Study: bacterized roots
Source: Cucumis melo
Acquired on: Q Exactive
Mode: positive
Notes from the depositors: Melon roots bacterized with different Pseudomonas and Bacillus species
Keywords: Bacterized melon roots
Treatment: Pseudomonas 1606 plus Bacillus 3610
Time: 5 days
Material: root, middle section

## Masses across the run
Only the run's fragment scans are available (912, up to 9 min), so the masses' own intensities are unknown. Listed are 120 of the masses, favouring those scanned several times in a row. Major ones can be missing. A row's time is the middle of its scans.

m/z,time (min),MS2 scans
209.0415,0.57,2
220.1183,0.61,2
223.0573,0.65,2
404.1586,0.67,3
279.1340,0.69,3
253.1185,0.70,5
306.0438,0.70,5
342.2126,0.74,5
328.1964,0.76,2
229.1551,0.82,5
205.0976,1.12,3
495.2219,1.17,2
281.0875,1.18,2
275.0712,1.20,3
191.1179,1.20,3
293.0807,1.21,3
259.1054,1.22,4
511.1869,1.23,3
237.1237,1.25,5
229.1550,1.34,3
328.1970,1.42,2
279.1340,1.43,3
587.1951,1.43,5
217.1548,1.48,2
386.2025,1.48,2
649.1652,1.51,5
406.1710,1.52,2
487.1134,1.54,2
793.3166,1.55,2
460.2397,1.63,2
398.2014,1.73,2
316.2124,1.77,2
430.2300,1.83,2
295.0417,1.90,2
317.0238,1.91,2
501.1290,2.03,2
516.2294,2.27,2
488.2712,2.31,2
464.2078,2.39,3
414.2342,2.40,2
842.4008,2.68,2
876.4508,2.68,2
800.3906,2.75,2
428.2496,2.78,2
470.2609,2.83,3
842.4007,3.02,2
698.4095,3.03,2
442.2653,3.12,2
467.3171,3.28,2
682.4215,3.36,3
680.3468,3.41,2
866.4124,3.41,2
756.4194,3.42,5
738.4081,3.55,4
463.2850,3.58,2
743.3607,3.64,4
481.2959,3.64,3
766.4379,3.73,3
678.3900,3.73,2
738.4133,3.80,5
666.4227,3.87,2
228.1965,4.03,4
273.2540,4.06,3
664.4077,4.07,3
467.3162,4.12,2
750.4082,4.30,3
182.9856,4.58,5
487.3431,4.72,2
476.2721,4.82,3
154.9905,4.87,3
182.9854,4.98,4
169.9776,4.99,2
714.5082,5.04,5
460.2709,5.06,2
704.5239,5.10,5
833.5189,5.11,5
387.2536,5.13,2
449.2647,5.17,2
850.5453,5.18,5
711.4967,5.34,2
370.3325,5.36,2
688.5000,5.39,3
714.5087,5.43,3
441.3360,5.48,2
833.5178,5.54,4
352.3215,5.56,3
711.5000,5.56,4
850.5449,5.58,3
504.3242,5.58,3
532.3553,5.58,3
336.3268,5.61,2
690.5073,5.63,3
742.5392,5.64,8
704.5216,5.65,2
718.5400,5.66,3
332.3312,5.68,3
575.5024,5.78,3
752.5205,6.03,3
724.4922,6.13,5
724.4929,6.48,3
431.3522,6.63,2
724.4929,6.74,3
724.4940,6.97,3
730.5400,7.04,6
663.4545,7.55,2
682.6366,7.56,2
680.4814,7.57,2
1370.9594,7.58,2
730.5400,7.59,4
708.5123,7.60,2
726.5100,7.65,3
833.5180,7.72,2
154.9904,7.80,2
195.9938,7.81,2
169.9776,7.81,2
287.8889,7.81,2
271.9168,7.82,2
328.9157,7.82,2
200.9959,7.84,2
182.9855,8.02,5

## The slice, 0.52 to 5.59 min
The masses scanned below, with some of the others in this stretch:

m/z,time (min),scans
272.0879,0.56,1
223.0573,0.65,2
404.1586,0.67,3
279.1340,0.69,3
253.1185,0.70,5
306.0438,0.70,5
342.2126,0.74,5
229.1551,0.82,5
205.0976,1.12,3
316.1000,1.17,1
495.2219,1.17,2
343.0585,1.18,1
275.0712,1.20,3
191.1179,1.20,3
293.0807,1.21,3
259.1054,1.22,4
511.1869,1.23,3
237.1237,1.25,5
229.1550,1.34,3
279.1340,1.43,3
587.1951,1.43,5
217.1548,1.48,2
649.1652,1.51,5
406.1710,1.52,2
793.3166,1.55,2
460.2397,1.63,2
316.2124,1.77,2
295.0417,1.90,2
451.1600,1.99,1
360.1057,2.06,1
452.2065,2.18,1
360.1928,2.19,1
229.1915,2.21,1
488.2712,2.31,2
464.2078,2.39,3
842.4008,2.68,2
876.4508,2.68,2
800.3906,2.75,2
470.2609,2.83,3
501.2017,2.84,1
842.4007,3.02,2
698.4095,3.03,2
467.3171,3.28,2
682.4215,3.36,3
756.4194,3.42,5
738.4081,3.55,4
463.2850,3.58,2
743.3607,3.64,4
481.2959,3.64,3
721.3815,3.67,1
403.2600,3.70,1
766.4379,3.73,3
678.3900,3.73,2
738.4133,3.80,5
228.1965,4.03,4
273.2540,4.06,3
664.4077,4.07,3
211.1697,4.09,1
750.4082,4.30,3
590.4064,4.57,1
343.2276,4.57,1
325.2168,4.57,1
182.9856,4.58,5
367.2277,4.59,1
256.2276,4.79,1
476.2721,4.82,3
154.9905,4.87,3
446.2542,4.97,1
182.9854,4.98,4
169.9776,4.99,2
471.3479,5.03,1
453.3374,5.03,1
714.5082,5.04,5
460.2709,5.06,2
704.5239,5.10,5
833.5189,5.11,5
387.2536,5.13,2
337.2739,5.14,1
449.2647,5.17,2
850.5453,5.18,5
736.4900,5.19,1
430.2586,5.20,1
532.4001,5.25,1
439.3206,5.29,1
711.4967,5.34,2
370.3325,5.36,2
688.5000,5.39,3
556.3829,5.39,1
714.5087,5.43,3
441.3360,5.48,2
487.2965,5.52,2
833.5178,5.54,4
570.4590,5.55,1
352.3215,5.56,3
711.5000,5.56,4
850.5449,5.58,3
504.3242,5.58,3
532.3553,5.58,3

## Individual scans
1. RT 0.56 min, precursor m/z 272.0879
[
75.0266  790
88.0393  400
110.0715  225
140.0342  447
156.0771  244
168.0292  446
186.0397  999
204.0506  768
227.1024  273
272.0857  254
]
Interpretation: Ion C10H14N3O6+, likely [M+H]+ of C10H13N3O6; structure open. Likely class: Carboxylic acids and derivatives.
Peaks: m/z 88.0393 C3H6NO2+; m/z 110.0715 C5H8N3+; m/z 140.0342 C6H6NO3+; m/z 156.0771 C6H10N3O2+; m/z 168.0292 C7H6NO4+; m/z 186.0397 C7H8NO5+ (C3H6N2O lost); m/z 204.0506 C7H10NO6+ (C3H4N2 lost); m/z 272.0857 C10H14N3O6+ (precursor)

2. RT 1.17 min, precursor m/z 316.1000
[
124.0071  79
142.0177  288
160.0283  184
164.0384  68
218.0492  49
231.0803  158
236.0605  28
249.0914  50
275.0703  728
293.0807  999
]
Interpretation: Likely calcium adduct ion: CaC16H20O4+.

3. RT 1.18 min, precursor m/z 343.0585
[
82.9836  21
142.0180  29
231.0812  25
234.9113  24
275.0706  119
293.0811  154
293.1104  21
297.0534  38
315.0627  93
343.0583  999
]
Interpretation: Losses from the precursor: CO to 315.0627, CH2O2 to 297.0534. No confident formula. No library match.

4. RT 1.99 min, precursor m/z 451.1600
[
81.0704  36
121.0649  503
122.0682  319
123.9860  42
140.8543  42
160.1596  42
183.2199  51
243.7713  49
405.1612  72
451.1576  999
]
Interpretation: Tentative composition C17H32KO11+. This ion alone may not settle the call.
Peaks: m/z 81.0704 C6H9+; m/z 121.0649 C8H9O+; m/z 451.1576 C17H32KO11+ (precursor)

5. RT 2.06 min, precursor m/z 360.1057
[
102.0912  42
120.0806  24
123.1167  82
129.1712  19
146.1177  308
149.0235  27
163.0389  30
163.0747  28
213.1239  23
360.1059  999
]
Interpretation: By mass alone: 146.1177 C7H16NO2+, 123.1167 C9H15+, 120.0806 C8H10N+, 102.0912 C5H12NO+. Ranked ion formulas (unconfirmed): C14H22N3O4S2+ 0.10. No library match.

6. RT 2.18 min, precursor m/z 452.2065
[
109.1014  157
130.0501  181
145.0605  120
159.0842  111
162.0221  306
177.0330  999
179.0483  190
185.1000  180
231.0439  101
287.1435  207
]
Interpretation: Tentative composition C18H34N3O8S+.
Peaks: m/z 109.1014 C8H13+; m/z 130.0501 C5H8NO3+; m/z 145.0605 C5H9N2O3+; m/z 159.0842 C8H15OS+; m/z 162.0221 C5H8NO3S+; m/z 179.0483 C5H11N2O3S+; m/z 185.1000 C10H17OS+; m/z 287.1435 C13H23N2O3S+

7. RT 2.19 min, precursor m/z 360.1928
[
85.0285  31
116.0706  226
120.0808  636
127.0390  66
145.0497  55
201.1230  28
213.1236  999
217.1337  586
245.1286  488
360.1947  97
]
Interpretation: [M+H]+ of C19H25N3O4; probably Phe-Pro-Pro, NC(Cc1ccccc1)C(=O)N1CCCC1C(=O)N1CCCC1C(=O)O or a near isomer. Likely class: Polypeptides.
Peaks: m/z 116.0706 C5H10NO2+; m/z 120.0808 C8H10N+; m/z 127.0390 C6H7O3+; m/z 145.0497 C6H9O4+; m/z 213.1236 C10H17N2O3+; m/z 217.1337 C13H17N2O+; m/z 245.1286 C14H17N2O2+; m/z 360.1947 C19H26N3O4+ (precursor)

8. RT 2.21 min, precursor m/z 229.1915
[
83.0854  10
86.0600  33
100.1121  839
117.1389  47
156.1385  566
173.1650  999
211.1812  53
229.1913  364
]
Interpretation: [M+H]+ of C12H24N2O2, probably N-[6-(propanoylamino)hexyl]propanamide, CCC(=O)NCCCCCCNC(=O)CC. Likely class: Carboxylic acids and derivatives.
Peaks: m/z 100.1121 C6H14N+; m/z 117.1389 C6H17N2+; m/z 156.1385 C9H18NO+ (piece *CCCCCCNC(=O)CC); m/z 173.1650 C9H21N2O+ (piece *NCCCCCCNC(=O)CC); m/z 211.1812 C12H23N2O+ (H2O lost); m/z 229.1913 C12H25N2O2+ (precursor)
Candidates for C12H24N2O2 [M+H]+, with the chance of each: 74% N-[6-(propanoylamino)hexyl]propanamide, CCC(=O)NCCCCCCNC(=O)CC; 26% none of these

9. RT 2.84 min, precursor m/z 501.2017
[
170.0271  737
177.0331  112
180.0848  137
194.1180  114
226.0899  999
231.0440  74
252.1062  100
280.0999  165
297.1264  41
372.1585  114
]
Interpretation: Ion C21H33N4O8S+, likely [M+H]+ of C21H32N4O8S; structure open. Likely class: Carboxylic acids and derivatives.
Peaks: m/z 170.0271 C7H8NO2S+; m/z 180.0848 C10H14NS+; m/z 194.1180 C11H16NO2+; m/z 226.0899 C11H16NO2S+; m/z 252.1062 C13H18NO2S+; m/z 280.0999 C14H18NO3S+; m/z 297.1264 C14H21N2O3S+; m/z 372.1585 C16H26N3O5S+

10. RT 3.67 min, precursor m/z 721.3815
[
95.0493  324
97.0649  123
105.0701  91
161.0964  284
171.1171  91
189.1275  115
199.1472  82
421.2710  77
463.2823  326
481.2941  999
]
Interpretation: [M+H]+ of C38H56O13; probably Cucurbitacin B 2-O-beta-D-glucoside, CC(=O)OC(C)(C)C=CC(=O)C(C)(O)C1C(O)CC2(C)C3CC=C4C(CC(OC5OC(CO)C(O)C(O)C5O)C(=O)C4(C)C)C3(C)C(=O)CC12C or a near isomer. Likely class: Steroids and steroid derivatives.
Peaks: m/z 95.0493 C6H7O+; m/z 97.0649 C6H9O+; m/z 105.0701 C8H9+; m/z 161.0964 C11H13O+; m/z 171.1171 C13H15+; m/z 189.1275 C13H17O+; m/z 481.2941 C30H41O5+
Candidates for C38H56O13 [M+H]+, with the chance of each: 15% Cucurbitacin B 2-O-beta-D-glucoside, CC(=O)OC(C)(C)C=CC(=O)C(C)(O)C1C(O)CC2(C)C3CC=C4C(CC(OC5OC(CO)C(O)C(O)C5O)C(=O)C4(C)C)C3(C)C(=O)CC12C; 85% none of these

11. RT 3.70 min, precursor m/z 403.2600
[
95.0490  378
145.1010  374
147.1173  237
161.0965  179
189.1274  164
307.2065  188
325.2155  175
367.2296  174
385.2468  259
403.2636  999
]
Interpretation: By mass alone: 147.1173 C11H15+, 145.1010 C11H13+, 95.0490 C6H7O+. No confident formula. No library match.

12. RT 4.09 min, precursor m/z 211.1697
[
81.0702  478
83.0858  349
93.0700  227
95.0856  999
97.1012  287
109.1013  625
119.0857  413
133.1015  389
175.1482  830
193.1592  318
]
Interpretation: The ion is C13H23O2+.
Peaks: m/z 81.0702 C6H9+; m/z 83.0858 C6H11+; m/z 93.0700 C7H9+; m/z 95.0856 C7H11+; m/z 97.1012 C7H13+; m/z 109.1013 C8H13+; m/z 133.1015 C10H13+; m/z 175.1482 C13H19+ (2 H2O lost); m/z 193.1592 C13H21O+ (H2O lost)

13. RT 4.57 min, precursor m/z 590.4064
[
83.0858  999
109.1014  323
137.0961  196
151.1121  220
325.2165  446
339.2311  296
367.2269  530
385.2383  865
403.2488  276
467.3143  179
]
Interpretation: Tentative composition C34H56NO7+.
Peaks: m/z 83.0858 C6H11+; m/z 109.1014 C8H13+; m/z 137.0961 C9H13O+; m/z 151.1121 C10H15O+; m/z 325.2165 C22H29O2+; m/z 339.2311 C23H31O2+; m/z 385.2383 C24H33O4+; m/z 403.2488 C24H35O5+

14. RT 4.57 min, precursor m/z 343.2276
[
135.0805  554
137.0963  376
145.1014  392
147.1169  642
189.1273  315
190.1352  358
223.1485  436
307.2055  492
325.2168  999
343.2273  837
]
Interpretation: The ion is C22H31O3+.
Peaks: m/z 135.0805 C9H11O+; m/z 137.0963 C9H13O+; m/z 145.1014 C11H13+; m/z 147.1169 C11H15+; m/z 189.1273 C13H17O+; m/z 190.1352 C13H18O+•; m/z 223.1485 C17H19+; m/z 307.2055 C22H27O+ (2 H2O lost); m/z 325.2168 C22H29O2+ (H2O lost); m/z 343.2273 C22H31O3+ (precursor)

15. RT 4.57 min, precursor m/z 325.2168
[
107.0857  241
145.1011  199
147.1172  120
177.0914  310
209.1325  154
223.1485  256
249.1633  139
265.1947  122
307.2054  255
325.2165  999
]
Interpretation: The ion is C22H29O2+.
Peaks: m/z 107.0857 C8H11+; m/z 145.1011 C11H13+; m/z 147.1172 C11H15+; m/z 177.0914 C11H13O2+; m/z 209.1325 C16H17+; m/z 223.1485 C17H19+; m/z 249.1633 C19H21+ (C3H8O2 lost); m/z 265.1947 C20H25+ (C2H4O2 lost); m/z 307.2054 C22H27O+ (H2O lost); m/z 325.2165 C22H29O2+ (precursor)

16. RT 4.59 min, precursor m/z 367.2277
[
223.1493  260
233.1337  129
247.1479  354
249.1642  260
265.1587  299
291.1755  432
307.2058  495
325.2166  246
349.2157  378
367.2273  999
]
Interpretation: The ion is C24H31O3+. Likely class: Steroids and steroid derivatives.
Peaks: m/z 223.1493 C17H19+; m/z 233.1337 C18H17+; m/z 247.1479 C19H19+; m/z 249.1642 C19H21+; m/z 265.1587 C19H21O+; m/z 291.1755 C21H23O+ (C3H8O2 lost); m/z 307.2058 C22H27O+ (C2H4O2 lost); m/z 325.2166 C22H29O2+ (C2H2O lost); m/z 349.2157 C24H29O2+ (H2O lost); m/z 367.2273 C24H31O3+ (precursor)

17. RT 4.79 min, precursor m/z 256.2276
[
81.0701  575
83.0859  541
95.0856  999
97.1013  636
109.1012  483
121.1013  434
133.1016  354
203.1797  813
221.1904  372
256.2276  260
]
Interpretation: The ion is C15H30NO2+.
Peaks: m/z 81.0701 C6H9+; m/z 83.0859 C6H11+; m/z 95.0856 C7H11+; m/z 97.1013 C7H13+; m/z 109.1012 C8H13+; m/z 121.1013 C9H13+; m/z 133.1016 C10H13+; m/z 203.1797 C15H23+ (2 H2O + NH3 lost); m/z 221.1904 C15H25O+ (H2O + NH3 lost); m/z 256.2276 C15H30NO2+ (precursor)

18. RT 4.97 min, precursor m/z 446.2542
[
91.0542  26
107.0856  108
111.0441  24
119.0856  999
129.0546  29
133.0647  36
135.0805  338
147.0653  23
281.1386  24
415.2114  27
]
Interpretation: The ion is C25H36NO6+.
Peaks: m/z 107.0856 C8H11+; m/z 119.0856 C9H11+; m/z 135.0805 C9H11O+

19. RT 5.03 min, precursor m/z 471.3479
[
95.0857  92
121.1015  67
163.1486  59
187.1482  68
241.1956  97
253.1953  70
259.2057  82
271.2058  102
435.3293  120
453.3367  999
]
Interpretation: The ion is C30H47O4+. Likely class: Prenol lipids.
Peaks: m/z 95.0857 C7H11+; m/z 121.1015 C9H13+; m/z 163.1486 C12H19+; m/z 187.1482 C14H19+; m/z 241.1956 C18H25+; m/z 253.1953 C19H25+; m/z 259.2057 C18H27O+; m/z 271.2058 C19H27O+; m/z 453.3367 C30H45O3+ (H2O lost)

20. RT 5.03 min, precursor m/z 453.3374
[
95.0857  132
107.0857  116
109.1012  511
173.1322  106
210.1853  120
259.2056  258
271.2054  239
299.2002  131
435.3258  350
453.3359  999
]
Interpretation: The ion is C30H45O3+.
Peaks: m/z 95.0857 C7H11+; m/z 107.0857 C8H11+; m/z 109.1012 C8H13+; m/z 173.1322 C13H17+; m/z 259.2056 C18H27O+; m/z 271.2054 C19H27O+; m/z 299.2002 C20H27O2+; m/z 435.3258 C30H43O2+ (H2O lost); m/z 453.3359 C30H45O3+ (precursor)

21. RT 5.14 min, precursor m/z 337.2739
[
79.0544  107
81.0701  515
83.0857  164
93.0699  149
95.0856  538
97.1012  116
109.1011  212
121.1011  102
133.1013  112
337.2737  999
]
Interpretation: The ion is C21H37O3+.
Peaks: m/z 79.0544 C6H7+; m/z 81.0701 C6H9+; m/z 83.0857 C6H11+; m/z 93.0699 C7H9+; m/z 95.0856 C7H11+; m/z 97.1012 C7H13+; m/z 109.1011 C8H13+; m/z 121.1011 C9H13+; m/z 133.1013 C10H13+; m/z 337.2737 C21H37O3+ (precursor)

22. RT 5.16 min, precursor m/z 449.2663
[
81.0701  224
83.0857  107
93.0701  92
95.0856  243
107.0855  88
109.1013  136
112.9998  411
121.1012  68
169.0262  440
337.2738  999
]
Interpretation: Ion C22H42O7P+, likely [M+H]+ of C22H41O7P; structure open. Likely class: Glycerophospholipids.
Peaks: m/z 81.0701 C6H9+; m/z 83.0857 C6H11+; m/z 93.0701 C7H9+; m/z 95.0856 C7H11+; m/z 107.0855 C8H11+; m/z 109.1013 C8H13+; m/z 112.9998 CH6O4P+; m/z 121.1012 C9H13+; m/z 169.0262 C4H10O5P+; m/z 337.2738 C21H37O3+
Candidates for C22H41O7P [M+H]+, with the chance of each: 44% CCCCCC=CCC=CCCCCCCCC(=O)OCC(O)COP(=O)(O)OC; 5% CCCCCC=CCC=CCCCCCCCC(=O)OC(CO)COP(=O)(O)OC (in silico); 51% none of these

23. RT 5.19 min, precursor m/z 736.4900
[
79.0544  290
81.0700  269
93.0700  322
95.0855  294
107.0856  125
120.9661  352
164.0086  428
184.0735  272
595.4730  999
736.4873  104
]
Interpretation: The ion is C39H72NNaO8P+. Likely class: Glycerophospholipids.
Peaks: m/z 79.0544 C6H7+; m/z 81.0700 C6H9+; m/z 93.0700 C7H9+; m/z 95.0855 C7H11+; m/z 107.0856 C8H11+; m/z 164.0086 C2H8NNaO4P+; m/z 736.4873 C39H72NNaO8P+ (precursor)

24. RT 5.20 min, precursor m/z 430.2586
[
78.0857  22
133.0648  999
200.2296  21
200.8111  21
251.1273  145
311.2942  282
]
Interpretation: Ranked ion formulas (unconfirmed): C25H36NO5+ 0.26. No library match.

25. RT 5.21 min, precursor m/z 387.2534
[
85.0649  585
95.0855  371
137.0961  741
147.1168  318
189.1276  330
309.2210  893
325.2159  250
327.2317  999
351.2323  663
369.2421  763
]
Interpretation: The ion is C24H35O4+. Likely class: Steroids and steroid derivatives.
Peaks: m/z 85.0649 C5H9O+; m/z 95.0855 C7H11+; m/z 137.0961 C9H13O+; m/z 147.1168 C11H15+; m/z 189.1276 C13H17O+; m/z 309.2210 C22H29O+ (C2H6O3 lost); m/z 325.2159 C22H29O2+ (C2H6O2 lost); m/z 327.2317 C22H31O2+ (C2H4O2 lost); m/z 351.2323 C24H31O2+ (2 H2O lost); m/z 369.2421 C24H33O3+ (H2O lost)

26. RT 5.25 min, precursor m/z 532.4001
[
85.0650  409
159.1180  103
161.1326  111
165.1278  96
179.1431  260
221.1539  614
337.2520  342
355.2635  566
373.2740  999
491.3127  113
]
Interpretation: Tentative composition C32H54NO5+.
Peaks: m/z 85.0650 C5H9O+; m/z 161.1326 C12H17+; m/z 165.1278 C11H17O+; m/z 179.1431 C12H19O+; m/z 221.1539 C14H21O2+; m/z 355.2635 C24H35O2+; m/z 373.2740 C24H37O3+

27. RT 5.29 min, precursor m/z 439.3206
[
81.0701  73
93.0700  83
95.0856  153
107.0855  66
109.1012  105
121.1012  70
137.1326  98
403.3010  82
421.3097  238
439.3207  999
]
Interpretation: The ion is C29H43O3+.
Peaks: m/z 81.0701 C6H9+; m/z 93.0700 C7H9+; m/z 95.0856 C7H11+; m/z 107.0855 C8H11+; m/z 109.1012 C8H13+; m/z 121.1012 C9H13+; m/z 137.1326 C10H17+; m/z 403.3010 C29H39O+ (2 H2O lost); m/z 421.3097 C29H41O2+ (H2O lost); m/z 439.3207 C29H43O3+ (precursor)

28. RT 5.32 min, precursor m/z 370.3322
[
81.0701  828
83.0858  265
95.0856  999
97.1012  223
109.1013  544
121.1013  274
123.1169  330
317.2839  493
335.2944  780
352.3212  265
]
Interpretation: Ion C22H44NO3+, likely [M+H]+ of C22H43NO3; structure open.
Peaks: m/z 81.0701 C6H9+; m/z 83.0858 C6H11+; m/z 95.0856 C7H11+; m/z 97.1012 C7H13+; m/z 109.1013 C8H13+; m/z 121.1013 C9H13+; m/z 123.1169 C9H15+; m/z 317.2839 C22H37O+ (2 H2O + NH3 lost); m/z 335.2944 C22H39O2+ (H2O + NH3 lost); m/z 352.3212 C22H42NO2+ (H2O lost)

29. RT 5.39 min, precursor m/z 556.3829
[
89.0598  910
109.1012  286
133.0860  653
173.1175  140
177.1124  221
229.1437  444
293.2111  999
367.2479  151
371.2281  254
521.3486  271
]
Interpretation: By mass alone: 173.1175 C9H17O3+, 133.0860 C6H13O3+, 109.1012 C8H13+, 89.0598 C4H9O2+. Ranked ion formulas (unconfirmed): C30H54NO8+ 0.24. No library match.

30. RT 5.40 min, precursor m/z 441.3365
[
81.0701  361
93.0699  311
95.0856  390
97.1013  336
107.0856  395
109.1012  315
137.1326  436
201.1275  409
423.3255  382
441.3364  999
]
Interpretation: The ion is C29H45O3+.
Peaks: m/z 81.0701 C6H9+; m/z 93.0699 C7H9+; m/z 95.0856 C7H11+; m/z 97.1013 C7H13+; m/z 107.0856 C8H11+; m/z 109.1012 C8H13+; m/z 137.1326 C10H17+; m/z 201.1275 C14H17O+; m/z 423.3255 C29H43O2+ (H2O lost); m/z 441.3364 C29H45O3+ (precursor)

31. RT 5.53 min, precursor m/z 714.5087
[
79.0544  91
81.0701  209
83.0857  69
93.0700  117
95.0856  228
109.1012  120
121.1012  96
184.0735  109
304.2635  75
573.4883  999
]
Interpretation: The ion is C39H73NO8P+. Likely class: Glycerophospholipids.
Peaks: m/z 79.0544 C6H7+; m/z 81.0701 C6H9+; m/z 83.0857 C6H11+; m/z 93.0700 C7H9+; m/z 95.0856 C7H11+; m/z 109.1012 C8H13+; m/z 121.1012 C9H13+; m/z 184.0735 C5H15NO4P+; m/z 304.2635 C20H34NO+; m/z 573.4883 C37H65O4+

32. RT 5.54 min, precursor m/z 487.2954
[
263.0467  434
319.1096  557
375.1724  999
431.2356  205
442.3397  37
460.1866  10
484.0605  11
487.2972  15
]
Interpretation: [M+H]+ of C29H43O4P; best candidate, uncertain: CC(C)(C)c1cc2c(c(C(C)(C)C)c1)OP(=O)(O)Oc1c(cc(C(C)(C)C)cc1C(C)(C)C)C2. Likely class: Organic phosphoric acids and derivatives.
Peaks: m/z 263.0467 C13H12O4P+; m/z 319.1096 C17H20O4P+; m/z 375.1724 C21H28O4P+; m/z 431.2356 C25H36O4P+ (C4H8 lost); m/z 487.2972 C29H44O4P+ (precursor)
Candidates for C29H43O4P [M+H]+, with the chance of each: 54% CC(C)(C)c1cc2c(c(C(C)(C)C)c1)OP(=O)(O)Oc1c(cc(C(C)(C)C)cc1C(C)(C)C)C2; 4% CC(C)(C)c1ccc2c(C(C)(C)C)c1Cc1c(C(C)(C)C)ccc(c1C(C)(C)C)OP(=O)(O)O2; 4% COP1(=O)Oc2c(cc(C(C)(C)C)cc2C(C)(C)C)-c2cc(C(C)(C)C)cc(C(C)(C)C)c2O1; 4% CC(C)(C)c1cc2c(c(C(C)(C)C)c1)Cc1c(cc(C(C)(C)C)cc1C(C)(C)C)OP(=O)(O)O2; 34% none of these

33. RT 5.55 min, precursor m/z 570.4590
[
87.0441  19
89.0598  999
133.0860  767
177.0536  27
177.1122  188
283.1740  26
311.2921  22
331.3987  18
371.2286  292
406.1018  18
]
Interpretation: Ion C29H64NO9+, likely [M+NH4]+ of C29H60O9; structure open. Likely class: Organooxygen compounds.
Peaks: m/z 89.0598 C4H9O2+; m/z 133.0860 C6H13O3+; m/z 177.1122 C8H17O4+; m/z 371.2286 C16H35O9+
Candidates for C29H60O9 [M+NH4]+, with the chance of each: 26% CCCCCCCCCCCC(C)OCCOCCOCCOCCOCCOCCOCCOCCO; 14% CCCCCCCCCCCCCOCCOCCOCCOCCOCCOCCOCCOCCO; 4% CCCCCCCCCCC(CC)OCCOCCOCCOCCOCCOCCOCCOCCO (in silico); 3% CCCCCCC(CCCCCC)OCCOCCOCCOCCOCCOCCOCCOCCO (in silico); 53% none of these

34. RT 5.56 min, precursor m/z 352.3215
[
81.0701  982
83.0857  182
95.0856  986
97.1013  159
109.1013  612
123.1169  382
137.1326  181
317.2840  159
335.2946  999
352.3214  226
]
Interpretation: The ion is C22H42NO2+.
Peaks: m/z 81.0701 C6H9+; m/z 83.0857 C6H11+; m/z 95.0856 C7H11+; m/z 97.1013 C7H13+; m/z 109.1013 C8H13+; m/z 123.1169 C9H15+; m/z 137.1326 C10H17+; m/z 317.2840 C22H37O+ (H2O + NH3 lost); m/z 335.2946 C22H39O2+ (NH3 lost); m/z 352.3214 C22H42NO2+ (precursor)

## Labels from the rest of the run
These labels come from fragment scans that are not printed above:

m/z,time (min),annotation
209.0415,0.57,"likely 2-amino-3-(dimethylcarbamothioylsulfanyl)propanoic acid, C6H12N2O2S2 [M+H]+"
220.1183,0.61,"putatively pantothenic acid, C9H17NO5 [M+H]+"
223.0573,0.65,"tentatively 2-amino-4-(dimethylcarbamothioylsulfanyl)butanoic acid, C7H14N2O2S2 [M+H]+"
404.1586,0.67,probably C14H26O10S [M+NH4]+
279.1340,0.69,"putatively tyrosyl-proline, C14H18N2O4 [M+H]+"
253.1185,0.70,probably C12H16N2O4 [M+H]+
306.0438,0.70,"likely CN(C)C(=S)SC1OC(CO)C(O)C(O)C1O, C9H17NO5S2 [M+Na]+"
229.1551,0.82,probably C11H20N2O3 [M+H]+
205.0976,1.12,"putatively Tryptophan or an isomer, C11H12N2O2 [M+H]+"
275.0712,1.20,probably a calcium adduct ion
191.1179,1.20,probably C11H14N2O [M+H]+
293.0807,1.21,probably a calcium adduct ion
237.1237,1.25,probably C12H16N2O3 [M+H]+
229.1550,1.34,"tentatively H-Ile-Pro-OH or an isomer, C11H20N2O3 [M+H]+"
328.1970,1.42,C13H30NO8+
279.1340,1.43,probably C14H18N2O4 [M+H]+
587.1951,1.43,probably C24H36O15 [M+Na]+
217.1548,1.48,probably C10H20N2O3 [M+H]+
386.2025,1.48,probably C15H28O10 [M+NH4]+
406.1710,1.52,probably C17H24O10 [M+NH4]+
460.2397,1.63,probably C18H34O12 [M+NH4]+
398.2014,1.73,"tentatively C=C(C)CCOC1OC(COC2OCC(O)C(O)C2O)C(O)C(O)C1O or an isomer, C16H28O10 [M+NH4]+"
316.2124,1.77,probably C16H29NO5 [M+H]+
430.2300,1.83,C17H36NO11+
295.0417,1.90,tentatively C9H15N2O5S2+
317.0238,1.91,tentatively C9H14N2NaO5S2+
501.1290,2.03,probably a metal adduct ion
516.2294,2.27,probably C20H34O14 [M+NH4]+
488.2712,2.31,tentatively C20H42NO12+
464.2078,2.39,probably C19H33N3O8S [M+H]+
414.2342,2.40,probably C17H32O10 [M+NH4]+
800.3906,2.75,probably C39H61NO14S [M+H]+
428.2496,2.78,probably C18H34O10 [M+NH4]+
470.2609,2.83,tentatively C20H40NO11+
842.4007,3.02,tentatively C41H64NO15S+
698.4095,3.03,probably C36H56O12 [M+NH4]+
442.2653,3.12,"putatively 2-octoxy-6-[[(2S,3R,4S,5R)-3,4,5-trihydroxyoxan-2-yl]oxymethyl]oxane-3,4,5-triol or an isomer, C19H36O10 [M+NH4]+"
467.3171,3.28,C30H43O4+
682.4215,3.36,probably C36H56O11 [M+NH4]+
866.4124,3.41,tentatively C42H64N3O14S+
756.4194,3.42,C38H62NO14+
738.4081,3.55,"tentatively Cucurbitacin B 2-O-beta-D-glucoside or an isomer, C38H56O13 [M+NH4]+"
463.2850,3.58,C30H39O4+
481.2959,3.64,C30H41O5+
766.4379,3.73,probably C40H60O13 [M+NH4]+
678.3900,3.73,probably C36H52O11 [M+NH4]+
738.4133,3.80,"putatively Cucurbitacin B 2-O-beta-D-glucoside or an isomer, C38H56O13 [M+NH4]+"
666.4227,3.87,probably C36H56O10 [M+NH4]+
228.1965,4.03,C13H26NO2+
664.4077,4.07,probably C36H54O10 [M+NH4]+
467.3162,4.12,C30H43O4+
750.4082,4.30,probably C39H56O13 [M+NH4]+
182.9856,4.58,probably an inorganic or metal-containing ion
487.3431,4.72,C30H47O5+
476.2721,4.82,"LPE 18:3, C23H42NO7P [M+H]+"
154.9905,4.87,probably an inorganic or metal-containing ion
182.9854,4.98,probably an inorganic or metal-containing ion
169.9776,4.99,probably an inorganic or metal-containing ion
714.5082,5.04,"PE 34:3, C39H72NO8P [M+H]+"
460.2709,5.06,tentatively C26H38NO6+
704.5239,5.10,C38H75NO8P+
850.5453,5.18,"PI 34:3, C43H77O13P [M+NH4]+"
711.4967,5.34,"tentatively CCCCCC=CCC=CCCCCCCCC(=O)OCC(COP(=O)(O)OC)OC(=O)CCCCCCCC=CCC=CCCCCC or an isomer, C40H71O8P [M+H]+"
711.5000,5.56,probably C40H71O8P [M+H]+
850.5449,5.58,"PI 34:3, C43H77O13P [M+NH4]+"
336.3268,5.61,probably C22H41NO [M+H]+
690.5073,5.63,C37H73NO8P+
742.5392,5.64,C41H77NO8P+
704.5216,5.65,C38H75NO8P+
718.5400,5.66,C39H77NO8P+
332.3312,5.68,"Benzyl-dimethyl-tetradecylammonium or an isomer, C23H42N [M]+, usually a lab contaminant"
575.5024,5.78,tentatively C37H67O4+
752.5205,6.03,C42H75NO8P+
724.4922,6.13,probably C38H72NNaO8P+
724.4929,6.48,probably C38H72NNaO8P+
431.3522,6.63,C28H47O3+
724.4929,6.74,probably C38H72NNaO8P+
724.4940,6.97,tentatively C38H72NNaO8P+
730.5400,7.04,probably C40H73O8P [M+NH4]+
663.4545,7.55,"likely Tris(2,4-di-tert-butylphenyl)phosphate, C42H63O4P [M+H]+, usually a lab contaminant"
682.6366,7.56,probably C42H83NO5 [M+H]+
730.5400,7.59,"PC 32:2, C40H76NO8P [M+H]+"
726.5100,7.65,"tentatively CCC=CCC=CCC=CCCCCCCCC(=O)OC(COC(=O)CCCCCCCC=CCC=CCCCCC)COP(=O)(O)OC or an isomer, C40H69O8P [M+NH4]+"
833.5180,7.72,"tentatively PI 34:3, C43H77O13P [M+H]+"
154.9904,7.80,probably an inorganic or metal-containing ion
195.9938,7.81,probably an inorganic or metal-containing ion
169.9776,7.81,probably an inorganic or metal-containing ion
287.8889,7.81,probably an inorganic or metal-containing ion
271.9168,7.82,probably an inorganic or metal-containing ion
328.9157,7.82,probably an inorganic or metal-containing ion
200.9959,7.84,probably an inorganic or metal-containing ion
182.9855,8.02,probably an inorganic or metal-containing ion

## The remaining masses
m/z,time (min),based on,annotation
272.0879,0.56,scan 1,probably C10H13N3O6 [M+H]+
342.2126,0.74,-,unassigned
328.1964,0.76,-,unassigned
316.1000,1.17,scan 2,probably a calcium adduct ion
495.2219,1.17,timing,probably [2M+Na]+ of the molecule that gives 237.1237 (C12H16N2O3)
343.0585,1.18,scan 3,unassigned
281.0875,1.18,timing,probably [M+2Na-H]+ of the molecule that gives 237.1237 (C12H16N2O3)
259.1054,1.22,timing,probably [M+Na]+ of the molecule that gives 237.1237 (C12H16N2O3)
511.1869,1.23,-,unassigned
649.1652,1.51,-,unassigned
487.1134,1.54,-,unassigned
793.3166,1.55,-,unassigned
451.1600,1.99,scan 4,tentatively C17H32KO11+
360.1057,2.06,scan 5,unassigned
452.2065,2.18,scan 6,tentatively C18H34N3O8S+
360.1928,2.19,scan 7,"likely Phe-Pro-Pro or an isomer, C19H25N3O4 [M+H]+"
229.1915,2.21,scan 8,"likely N-[6-(propanoylamino)hexyl]propanamide, C12H24N2O2 [M+H]+"
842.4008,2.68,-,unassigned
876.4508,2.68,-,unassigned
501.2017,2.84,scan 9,probably C21H32N4O8S [M+H]+
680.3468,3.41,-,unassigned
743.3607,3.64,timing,probably [M+Na]+ of the molecule that gives 721.3815 (likely Cucurbitacin B 2-O-beta-D-glucoside or an isomer)
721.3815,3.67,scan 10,"likely Cucurbitacin B 2-O-beta-D-glucoside or an isomer, C38H56O13 [M+H]+"
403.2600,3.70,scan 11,unassigned
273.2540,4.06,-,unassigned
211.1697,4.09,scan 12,C13H23O2+
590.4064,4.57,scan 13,tentatively C34H56NO7+
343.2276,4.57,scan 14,C22H31O3+
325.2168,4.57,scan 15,C22H29O2+
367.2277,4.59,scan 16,C24H31O3+
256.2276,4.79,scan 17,C15H30NO2+
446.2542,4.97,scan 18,C25H36NO6+
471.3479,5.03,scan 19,C30H47O4+
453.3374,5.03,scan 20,C30H45O3+
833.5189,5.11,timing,probably [M+H]+ of the molecule that gives 850.5453 (PI 34:3)
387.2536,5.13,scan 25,C24H35O4+
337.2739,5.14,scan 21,C21H37O3+
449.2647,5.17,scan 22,probably C22H41O7P [M+H]+
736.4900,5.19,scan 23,C39H72NNaO8P+
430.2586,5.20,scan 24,unassigned
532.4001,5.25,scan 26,tentatively C32H54NO5+
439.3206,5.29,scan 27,C29H43O3+
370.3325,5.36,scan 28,probably C22H43NO3 [M+H]+
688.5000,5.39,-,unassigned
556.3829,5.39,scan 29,unassigned
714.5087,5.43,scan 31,C39H73NO8P+
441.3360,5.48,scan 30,C29H45O3+
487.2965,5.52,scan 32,"tentatively CC(C)(C)c1cc2c(c(C(C)(C)C)c1)OP(=O)(O)Oc1c(cc(C(C)(C)C)cc1C(C)(C)C)C2, C29H43O4P [M+H]+, usually a lab contaminant"
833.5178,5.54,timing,probably [M+H]+ of the molecule that gives 850.5449 (PI 34:3)
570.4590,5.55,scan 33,probably C29H60O9 [M+NH4]+
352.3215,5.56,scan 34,C22H42NO2+
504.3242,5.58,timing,"probably [M+NH4]+ of the molecule that gives 487.2965 (C29H43O4P), usually a lab contaminant"
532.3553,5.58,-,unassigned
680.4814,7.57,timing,"probably [M+NH4]+ of the molecule that gives 663.4545 (likely Tris(2,4-di-tert-butylphenyl)phosphate), usually a lab contaminant"
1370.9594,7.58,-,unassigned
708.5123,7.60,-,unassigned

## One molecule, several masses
- At 1.25 min, 4 masses probably come from one molecule, C12H16N2O3: 237.1237 [M+H]+, 259.1054 [M+Na]+, 281.0875 [M+2Na-H]+ and 495.2219 [2M+Na]+.
- At 3.67 min, 2 masses probably come from one molecule, likely Cucurbitacin B 2-O-beta-D-glucoside or an isomer (C38H56O13): 721.3815 [M+H]+ and 743.3607 [M+Na]+.
- At 5.18 min, 2 masses probably come from one molecule, PI 34:3 (C43H77O13P): 850.5453 [M+NH4]+ and 833.5189 [M+H]+.
- At 5.52 min, 2 masses probably come from one molecule, tentatively CC(C)(C)c1cc2c(c(C(C)(C)C)c1)OP(=O)(O)Oc1c(cc(C(C)(C)C)cc1C(C)(C)C)C2 (C29H43O4P), usually a lab contaminant: 487.2965 [M+H]+ and 504.3242 [M+NH4]+.
- At 5.58 min, 2 masses probably come from one molecule, PI 34:3 (C43H77O13P): 850.5449 [M+NH4]+ and 833.5178 [M+H]+.
- At 7.55 min, 2 masses probably come from one molecule, likely Tris(2,4-di-tert-butylphenyl)phosphate (C42H63O4P), usually a lab contaminant: 663.4545 [M+H]+ and 680.4814 [M+NH4]+.